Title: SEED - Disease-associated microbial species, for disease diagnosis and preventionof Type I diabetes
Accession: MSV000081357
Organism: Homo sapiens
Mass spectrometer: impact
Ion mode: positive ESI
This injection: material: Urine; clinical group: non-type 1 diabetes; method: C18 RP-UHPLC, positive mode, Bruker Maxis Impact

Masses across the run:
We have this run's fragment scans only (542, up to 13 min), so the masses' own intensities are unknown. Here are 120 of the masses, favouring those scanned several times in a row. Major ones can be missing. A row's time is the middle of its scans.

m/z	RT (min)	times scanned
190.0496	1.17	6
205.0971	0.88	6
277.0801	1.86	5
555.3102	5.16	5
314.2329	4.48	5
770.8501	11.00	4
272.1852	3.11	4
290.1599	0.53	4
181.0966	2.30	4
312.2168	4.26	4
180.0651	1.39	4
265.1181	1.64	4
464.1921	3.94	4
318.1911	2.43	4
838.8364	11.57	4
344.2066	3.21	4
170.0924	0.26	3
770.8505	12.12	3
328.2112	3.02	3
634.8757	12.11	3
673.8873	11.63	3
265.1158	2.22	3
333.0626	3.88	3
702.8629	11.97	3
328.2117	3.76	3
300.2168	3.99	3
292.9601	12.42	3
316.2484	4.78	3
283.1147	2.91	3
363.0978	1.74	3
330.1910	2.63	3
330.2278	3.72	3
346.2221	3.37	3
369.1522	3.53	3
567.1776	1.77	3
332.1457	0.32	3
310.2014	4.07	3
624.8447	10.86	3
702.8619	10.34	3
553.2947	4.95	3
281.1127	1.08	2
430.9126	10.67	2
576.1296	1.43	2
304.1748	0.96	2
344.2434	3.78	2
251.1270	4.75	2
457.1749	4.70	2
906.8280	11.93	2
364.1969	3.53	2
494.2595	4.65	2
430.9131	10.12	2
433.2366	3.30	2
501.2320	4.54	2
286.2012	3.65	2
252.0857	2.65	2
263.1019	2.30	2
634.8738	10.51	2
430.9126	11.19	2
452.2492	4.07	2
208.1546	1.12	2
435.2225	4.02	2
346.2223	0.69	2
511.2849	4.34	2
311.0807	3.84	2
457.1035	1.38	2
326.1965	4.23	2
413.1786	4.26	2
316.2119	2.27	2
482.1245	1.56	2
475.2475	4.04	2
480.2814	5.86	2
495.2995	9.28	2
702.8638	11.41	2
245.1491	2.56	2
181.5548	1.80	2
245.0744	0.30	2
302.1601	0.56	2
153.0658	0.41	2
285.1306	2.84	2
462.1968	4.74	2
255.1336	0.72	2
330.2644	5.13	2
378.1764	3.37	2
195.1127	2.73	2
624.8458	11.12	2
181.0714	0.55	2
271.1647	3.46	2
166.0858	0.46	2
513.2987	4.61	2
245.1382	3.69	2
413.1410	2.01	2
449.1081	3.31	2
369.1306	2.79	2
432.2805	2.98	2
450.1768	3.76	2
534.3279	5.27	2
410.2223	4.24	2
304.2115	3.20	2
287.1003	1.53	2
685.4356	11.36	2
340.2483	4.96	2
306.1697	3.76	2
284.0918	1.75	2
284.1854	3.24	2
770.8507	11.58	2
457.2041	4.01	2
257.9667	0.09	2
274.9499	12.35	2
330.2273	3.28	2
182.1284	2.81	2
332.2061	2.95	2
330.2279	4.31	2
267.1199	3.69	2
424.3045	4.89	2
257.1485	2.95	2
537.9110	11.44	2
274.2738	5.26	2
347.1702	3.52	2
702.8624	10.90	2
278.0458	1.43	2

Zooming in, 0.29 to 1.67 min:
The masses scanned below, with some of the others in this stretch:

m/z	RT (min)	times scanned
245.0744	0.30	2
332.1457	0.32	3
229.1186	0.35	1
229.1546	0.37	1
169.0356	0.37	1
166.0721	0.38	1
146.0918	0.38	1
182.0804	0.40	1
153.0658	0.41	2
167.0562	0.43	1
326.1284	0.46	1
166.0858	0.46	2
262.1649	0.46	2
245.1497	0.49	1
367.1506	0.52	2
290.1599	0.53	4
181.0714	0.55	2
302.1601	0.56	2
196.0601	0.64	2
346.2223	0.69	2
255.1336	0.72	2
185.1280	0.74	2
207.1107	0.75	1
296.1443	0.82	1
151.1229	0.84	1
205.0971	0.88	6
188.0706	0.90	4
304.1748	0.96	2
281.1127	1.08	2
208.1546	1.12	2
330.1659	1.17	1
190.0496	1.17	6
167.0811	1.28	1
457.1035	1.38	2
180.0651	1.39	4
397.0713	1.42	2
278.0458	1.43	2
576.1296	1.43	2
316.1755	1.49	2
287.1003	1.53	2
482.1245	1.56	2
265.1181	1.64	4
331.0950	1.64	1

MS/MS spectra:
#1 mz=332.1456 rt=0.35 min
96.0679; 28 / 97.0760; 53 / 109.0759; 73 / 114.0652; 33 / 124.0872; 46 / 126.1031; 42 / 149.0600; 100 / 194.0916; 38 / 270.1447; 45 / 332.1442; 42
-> Assigned ions: 149.0600 C9H9O2+, 124.0872 C6H10N3+, 109.0759 C6H9N2+, 97.0760 C5H9N2+. Ion C13H22N3O7+, likely [M+H]+ of C13H21N3O7; structure open.

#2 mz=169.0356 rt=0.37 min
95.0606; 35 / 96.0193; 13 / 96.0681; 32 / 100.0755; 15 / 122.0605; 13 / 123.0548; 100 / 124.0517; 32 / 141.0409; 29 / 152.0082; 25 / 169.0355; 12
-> Ion formula C5H5N4O3+; adduct and structure open. Much of the strong signal is not assigned to this ion.

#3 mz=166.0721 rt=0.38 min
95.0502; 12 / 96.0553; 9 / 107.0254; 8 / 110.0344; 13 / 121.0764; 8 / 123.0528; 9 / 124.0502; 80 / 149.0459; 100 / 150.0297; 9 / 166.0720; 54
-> Ion C6H8N5O+, likely [M+H]+ of C6H7N5O; structure open. Likely class: Imidazopyrimidines.
Candidates for C6H7N5O [M+H]+, with the chance of each: 7-MeG, Cn1cnc2nc(N)nc(O)c21 34%; 1-Methylguanine, Cn1c(N)nc2nc[nH]c2c1=O 5%; other 61%

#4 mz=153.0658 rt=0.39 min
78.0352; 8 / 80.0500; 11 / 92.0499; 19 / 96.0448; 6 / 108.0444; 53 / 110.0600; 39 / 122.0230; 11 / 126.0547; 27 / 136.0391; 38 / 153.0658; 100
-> Fragment formulas: 136.0391 C7H6NO2+, 122.0230 C6H4NO2+, 110.0600 C6H8NO+, 108.0444 C6H6NO+, 92.0499 C6H6N+, 80.0500 C5H6N+. Level 3: C7H8N2O2 | [M+H]+ | N1-Methyl-2-pyridone-5-carboxamide or isomer | N=C(O)c1ccc(=O)n(C)c1. Compound class: Pyridines and derivatives.

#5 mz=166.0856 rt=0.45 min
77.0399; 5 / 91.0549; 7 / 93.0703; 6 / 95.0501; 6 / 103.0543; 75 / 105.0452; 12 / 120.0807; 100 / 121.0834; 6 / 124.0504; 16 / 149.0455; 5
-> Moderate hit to Phenylalanine, C(N)(Cc1ccccc1)C(=O)O; C9H11NO2 as [M+H]+. The formula is firmer than the structure. Belongs to Organic acids and derivatives > Carboxylic acids and derivatives.

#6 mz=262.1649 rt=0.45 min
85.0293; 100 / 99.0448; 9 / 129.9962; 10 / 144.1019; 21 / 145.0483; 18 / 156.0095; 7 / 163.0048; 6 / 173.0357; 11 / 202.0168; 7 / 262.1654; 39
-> Lipid: CAR 5:0;O (C12H23NO5, [M+H]+). The places of the oxygens and of any double bond are not determined.

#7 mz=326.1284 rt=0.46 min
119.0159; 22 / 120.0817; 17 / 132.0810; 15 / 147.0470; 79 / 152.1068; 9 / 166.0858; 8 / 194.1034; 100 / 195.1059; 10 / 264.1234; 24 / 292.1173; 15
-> Ion C12H24NO7S+, likely [M+H]+ of C12H23NO7S; structure open. This scan alone may not settle the call.

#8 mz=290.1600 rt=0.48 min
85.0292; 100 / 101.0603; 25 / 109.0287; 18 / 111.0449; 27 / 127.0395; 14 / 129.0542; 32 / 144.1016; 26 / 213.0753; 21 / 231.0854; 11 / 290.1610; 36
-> Level 3: CAR 6:1;O2 | C13H23NO6 | [M+H]+.

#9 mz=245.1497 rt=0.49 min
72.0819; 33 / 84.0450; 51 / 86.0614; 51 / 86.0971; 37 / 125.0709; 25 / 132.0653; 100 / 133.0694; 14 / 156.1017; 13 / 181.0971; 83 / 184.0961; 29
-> Ion C11H21N2O4+, likely [M+H]+ of C11H20N2O4; structure open. Likely class: Carboxylic acids and derivatives.
Candidates for C11H20N2O4 [M+H]+, with the chance of each: isoleucyl-hydroxyproline, CCC(C)C(N)C(=O)N1CC(O)CC1C(=O)O 15%; CC(C)CC(N)C(=O)N1CC(O)CC1C(=O)O 11%; other 74%

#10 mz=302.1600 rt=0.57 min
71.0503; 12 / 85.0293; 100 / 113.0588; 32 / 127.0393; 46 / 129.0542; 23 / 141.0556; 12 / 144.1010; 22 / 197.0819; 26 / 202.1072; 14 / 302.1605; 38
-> Assigned ions: 127.0393 C6H7O3+, 85.0293 C4H5O2+. Level 3: CAR 7:2;O2 | C14H23NO6 | [M+H]+.

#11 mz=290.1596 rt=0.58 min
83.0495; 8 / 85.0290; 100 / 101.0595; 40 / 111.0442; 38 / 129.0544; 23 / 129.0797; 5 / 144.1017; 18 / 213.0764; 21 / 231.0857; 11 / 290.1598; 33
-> Assigned ions: 101.0595 C5H9O2+, 85.0290 C4H5O2+. Lipid: CAR 6:1;O2 (C13H23NO6, [M+H]+). The places of the oxygens and of any double bond are not determined.

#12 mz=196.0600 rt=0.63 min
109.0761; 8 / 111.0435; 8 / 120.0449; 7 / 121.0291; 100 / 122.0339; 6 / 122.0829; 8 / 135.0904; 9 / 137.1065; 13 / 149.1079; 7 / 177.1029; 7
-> Peaks explained: 121.0291 C7H5O2+, 111.0435 C6H7O2+. Ion formula C9H10NO4+; adduct and structure open.

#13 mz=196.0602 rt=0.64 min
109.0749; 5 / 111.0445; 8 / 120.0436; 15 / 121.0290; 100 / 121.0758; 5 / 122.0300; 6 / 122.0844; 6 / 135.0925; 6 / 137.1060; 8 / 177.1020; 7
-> Ion C9H10NO4+, likely [M+H]+ of C9H9NO4; structure open. Likely class: Benzene and substituted derivatives.
Candidates for C9H9NO4 [M+H]+, with the chance of each: Salicyluric acid, O=C(O)CNC(=O)c1ccccc1O 9%; 4-Hydroxyhippuric acid, O=C(O)CNC(=O)c1ccc(O)cc1 5%; m-Hydroxyhippuric acid, O=C(O)CNC(=O)c1cccc(O)c1 4%; other 82%

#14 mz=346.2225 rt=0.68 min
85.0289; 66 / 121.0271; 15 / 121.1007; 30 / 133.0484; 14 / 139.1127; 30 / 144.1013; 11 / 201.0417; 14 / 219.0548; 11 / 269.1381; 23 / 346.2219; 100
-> Level 3: CAR 10:1;O2 | C17H31NO6 | [M+H]+.

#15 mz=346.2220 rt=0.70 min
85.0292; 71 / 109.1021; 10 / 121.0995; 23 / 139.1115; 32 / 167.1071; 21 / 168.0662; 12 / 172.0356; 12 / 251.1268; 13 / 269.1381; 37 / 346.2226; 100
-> Fragments: 269.1381 C14H21O5+, 139.1115 C9H15O+, 85.0292 C4H5O2+. acylcarnitine; CAR 10:1;O2; C17H31NO6; [M+H]+. The places of the oxygens and of any double bond are not determined.

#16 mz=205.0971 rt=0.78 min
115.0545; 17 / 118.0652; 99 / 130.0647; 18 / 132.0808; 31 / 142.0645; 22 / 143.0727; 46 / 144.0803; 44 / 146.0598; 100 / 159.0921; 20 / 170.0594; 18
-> [M+H]+ of Tryptophan (C11H12N2O2); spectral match. NC(Cc1c[nH]c2ccccc12)C(=O)O. Compound class: Organoheterocyclic compounds > Indoles and derivatives.

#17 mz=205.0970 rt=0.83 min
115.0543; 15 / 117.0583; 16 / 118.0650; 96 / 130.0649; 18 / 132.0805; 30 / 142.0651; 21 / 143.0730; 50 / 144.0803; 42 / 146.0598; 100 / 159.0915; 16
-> Putatively Tryptophan (C11H12N2O2, [M+H]+): NC(Cc1c[nH]c2ccccc12)C(=O)O. (Organoheterocyclic compounds / Indoles and derivatives)

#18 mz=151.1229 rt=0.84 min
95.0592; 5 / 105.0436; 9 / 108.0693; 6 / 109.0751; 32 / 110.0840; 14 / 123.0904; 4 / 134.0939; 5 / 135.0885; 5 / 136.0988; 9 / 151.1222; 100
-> Fragments: 123.0904 C7H11N2+, 109.0751 C6H9N2+, 95.0592 C5H7N2+. Ion formula C9H15N2+; adduct and structure open.

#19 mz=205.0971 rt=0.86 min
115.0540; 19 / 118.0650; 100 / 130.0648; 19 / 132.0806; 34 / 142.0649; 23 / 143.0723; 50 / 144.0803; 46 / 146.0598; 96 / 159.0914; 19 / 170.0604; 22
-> C11H12N2O2, seen as [M+H]+. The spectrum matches Tryptophan, NC(Cc1c[nH]c2ccccc12)C(=O)O (MSI level 2). (Organoheterocyclic compounds > Indoles and derivatives)

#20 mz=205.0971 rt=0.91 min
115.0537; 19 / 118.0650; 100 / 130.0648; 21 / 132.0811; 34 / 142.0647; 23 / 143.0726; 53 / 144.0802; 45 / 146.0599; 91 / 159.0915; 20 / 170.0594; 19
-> [M+H]+, C11H12N2O2, NC(Cc1c[nH]c2ccccc12)C(=O)O, Tryptophan [level 2] Regioisomers cannot be ruled out by MS2. (Organoheterocyclic compounds > Indoles and derivatives)

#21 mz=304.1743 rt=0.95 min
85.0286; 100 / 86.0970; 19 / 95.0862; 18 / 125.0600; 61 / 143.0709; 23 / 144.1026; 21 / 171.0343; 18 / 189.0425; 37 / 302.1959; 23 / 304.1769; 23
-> [M+H]+ of CAR 7:1;O2, C14H25NO6 (rule-based lipid annotation).

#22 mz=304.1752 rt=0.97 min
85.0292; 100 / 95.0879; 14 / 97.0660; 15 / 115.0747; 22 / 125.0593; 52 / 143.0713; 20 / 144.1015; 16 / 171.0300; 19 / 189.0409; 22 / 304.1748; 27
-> Lipid: CAR 7:1;O2 (C14H25NO6, [M+H]+).

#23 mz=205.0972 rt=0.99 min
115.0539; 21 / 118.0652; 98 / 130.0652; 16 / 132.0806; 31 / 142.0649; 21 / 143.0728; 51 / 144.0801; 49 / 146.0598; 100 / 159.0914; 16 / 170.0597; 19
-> Tryptophan, C11H12N2O2, [M+H]+, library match (level 2). SMILES NC(Cc1c[nH]c2ccccc12)C(=O)O. Compound class: Organoheterocyclic compounds / Indoles and derivatives.

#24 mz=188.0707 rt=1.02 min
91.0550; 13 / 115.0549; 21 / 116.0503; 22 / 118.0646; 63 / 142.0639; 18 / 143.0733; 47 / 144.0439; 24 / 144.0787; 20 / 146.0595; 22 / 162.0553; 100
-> This mass peaks at the same time as that of scan 16, and together they fit one molecule, C11H12N2O2, as [M+H]+ there and [M+H-NH3]+ here. The ion is then C11H10NO2+.

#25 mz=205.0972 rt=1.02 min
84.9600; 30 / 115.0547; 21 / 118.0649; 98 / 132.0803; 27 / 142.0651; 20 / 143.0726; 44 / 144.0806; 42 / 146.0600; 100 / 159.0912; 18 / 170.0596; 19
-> Peaks explained: 146.0600 C9H8NO+, 144.0806 C10H10N+, 118.0649 C8H8N+. Level 3: C11H12N2O2 | [M+H]+ | Tryptophan or isomer | NC(Cc1c[nH]c2ccccc12)C(=O)O. (Organoheterocyclic compounds > Indoles and derivatives)

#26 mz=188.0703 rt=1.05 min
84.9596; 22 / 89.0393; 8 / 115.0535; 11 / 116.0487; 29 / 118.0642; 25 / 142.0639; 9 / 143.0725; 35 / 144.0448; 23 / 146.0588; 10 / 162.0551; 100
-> This mass peaks at the same time as that of scan 16, and the two masses fit one molecule, C11H12N2O2, as [M+H]+ there and [M+H-NH3]+ here. So this ion is probably C11H10NO2+.

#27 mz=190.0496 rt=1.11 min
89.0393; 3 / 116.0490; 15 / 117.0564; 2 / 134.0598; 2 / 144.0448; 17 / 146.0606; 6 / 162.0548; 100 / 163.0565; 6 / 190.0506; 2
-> [M+H]+ of Kynurenic acid (C10H7NO3); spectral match. O=C(O)c1cc(=O)c2ccccc2[nH]1 Could also be 1-oxo-1,2-dihydroisoquinoline-3-carboxylic acid (O=C(O)c1cc2ccccc2c(=O)[nH]1). (Organoheterocyclic compounds / Quinolines and derivatives)

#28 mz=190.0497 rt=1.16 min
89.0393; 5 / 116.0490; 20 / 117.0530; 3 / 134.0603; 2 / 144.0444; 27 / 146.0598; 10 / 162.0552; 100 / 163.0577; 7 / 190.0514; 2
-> Tentative: Kynurenic acid (C10H7NO3, [M+H]+), O=C(O)c1cc(=O)c2ccccc2[nH]1, or a close isomer. Ambiguous: 1-oxo-1,2-dihydroisoquinoline-3-carboxylic acid (O=C(O)c1cc2ccccc2c(=O)[nH]1) fits too. (Quinolines and derivatives)

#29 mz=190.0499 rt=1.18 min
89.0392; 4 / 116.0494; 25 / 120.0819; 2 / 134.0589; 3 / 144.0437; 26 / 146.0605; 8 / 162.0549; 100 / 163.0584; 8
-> Level 2: Kynurenic acid | C10H7NO3 | [M+H]+ | O=C(O)c1cc(=O)c2ccccc2[nH]1 Alternative with the same formula: 1-oxo-1,2-dihydroisoquinoline-3-carboxylic acid (O=C(O)c1cc2ccccc2c(=O)[nH]1). Compound class: Organoheterocyclic compounds > Quinolines and derivatives.

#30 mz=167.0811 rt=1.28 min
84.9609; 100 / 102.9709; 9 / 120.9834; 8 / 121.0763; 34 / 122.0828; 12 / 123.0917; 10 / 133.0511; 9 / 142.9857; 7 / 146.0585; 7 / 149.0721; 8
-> Assigned ions: 149.0721 C8H9N2O+, 123.0917 C7H11N2+, 121.0763 C7H9N2+. Best ion formula, uncertain: C8H11N2O2+. Much of the strong signal is not assigned to this ion.

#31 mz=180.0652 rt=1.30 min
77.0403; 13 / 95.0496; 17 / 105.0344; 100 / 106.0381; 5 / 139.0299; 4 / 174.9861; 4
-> Ion formula C9H10NO3+; adduct and structure open. Likely class: Benzene and substituted derivatives.

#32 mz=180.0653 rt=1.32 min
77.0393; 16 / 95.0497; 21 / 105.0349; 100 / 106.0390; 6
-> Ion formula C9H10NO3+; adduct and structure open. Likely class: Benzene and substituted derivatives.

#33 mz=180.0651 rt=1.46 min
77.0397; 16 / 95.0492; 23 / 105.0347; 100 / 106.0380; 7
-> Ion formula C9H10NO3+; adduct and structure open. Likely class: Benzene and substituted derivatives.

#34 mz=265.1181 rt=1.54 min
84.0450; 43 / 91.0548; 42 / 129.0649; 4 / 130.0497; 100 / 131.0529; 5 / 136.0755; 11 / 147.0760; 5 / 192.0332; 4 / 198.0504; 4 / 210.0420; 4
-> Peaks explained: 130.0497 C5H8NO3+, 91.0548 C7H7+, 84.0450 C4H6NO+. Level 2: Phenylacetylglutamine | C13H16N2O4 | [M+H]+ | NC(=O)CCC(NC(=O)Cc1ccccc1)C(=O)O. (Organic acids and derivatives / Carboxylic acids and derivatives)

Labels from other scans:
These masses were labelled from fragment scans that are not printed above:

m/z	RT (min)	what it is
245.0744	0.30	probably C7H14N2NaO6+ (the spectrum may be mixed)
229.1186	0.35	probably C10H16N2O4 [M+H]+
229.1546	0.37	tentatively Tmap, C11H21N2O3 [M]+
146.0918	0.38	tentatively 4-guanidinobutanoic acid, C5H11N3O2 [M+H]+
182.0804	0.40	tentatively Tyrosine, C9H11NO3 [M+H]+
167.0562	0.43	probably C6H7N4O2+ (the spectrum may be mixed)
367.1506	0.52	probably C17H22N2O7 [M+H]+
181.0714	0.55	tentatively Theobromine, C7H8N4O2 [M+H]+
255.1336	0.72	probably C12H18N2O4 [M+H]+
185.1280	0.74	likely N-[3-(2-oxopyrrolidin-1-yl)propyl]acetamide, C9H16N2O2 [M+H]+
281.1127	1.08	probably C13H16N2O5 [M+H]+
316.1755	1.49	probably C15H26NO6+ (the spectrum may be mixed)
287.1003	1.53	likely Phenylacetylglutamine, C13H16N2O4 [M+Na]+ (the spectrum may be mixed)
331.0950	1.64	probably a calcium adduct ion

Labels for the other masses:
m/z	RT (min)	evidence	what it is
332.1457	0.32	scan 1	probably C13H21N3O7 [M+H]+
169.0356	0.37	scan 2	probably C5H5N4O3+ (the spectrum may be mixed)
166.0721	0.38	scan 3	probably C6H7N5O [M+H]+
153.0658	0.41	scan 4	tentatively N1-Methyl-2-pyridone-5-carboxamide or an isomer, C7H8N2O2 [M+H]+
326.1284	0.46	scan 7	probably C12H23NO7S [M+H]+
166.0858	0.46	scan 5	tentatively Phenylalanine or an isomer, C9H11NO2 [M+H]+
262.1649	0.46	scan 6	CAR 5:0;O, C12H23NO5 [M+H]+
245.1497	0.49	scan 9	probably C11H20N2O4 [M+H]+
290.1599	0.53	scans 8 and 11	CAR 6:1;O2, C13H23NO6 [M+H]+
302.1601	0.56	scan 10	CAR 7:2;O2, C14H23NO6 [M+H]+
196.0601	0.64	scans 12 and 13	probably C9H9NO4 [M+H]+
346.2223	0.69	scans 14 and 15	CAR 10:1;O2, C17H31NO6 [M+H]+
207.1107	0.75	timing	probably [M+Na]+ of the molecule that gives 185.1280 (likely N-[3-(2-oxopyrrolidin-1-yl)propyl]acetamide)
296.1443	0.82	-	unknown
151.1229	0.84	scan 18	C9H15N2+
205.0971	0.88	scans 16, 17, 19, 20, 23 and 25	putatively Tryptophan, C11H12N2O2 [M+H]+
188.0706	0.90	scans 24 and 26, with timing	probably [M+H-NH3]+ of the molecule that gives 205.0971 (putatively Tryptophan)
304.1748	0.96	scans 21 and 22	CAR 7:1;O2, C14H25NO6 [M+H]+
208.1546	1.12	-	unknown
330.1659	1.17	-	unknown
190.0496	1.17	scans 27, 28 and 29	putatively Kynurenic acid or an isomer, C10H7NO3 [M+H]+
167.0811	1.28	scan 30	tentatively C8H11N2O2+ (the spectrum may be mixed)
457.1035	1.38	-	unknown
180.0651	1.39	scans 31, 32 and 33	C9H10NO3+
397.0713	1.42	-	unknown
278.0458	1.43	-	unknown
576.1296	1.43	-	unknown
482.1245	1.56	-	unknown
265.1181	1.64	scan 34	putatively Phenylacetylglutamine, C13H16N2O4 [M+H]+

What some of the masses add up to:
- At 0.74 min, 2 masses probably come from one molecule, likely N-[3-(2-oxopyrrolidin-1-yl)propyl]acetamide (C9H16N2O2): 185.1280 [M+H]+ and 207.1107 [M+Na]+.
- At 0.88 min, 2 masses probably come from one molecule, putatively Tryptophan (C11H12N2O2): 205.0971 [M+H]+ and 188.0706 [M+H-NH3]+.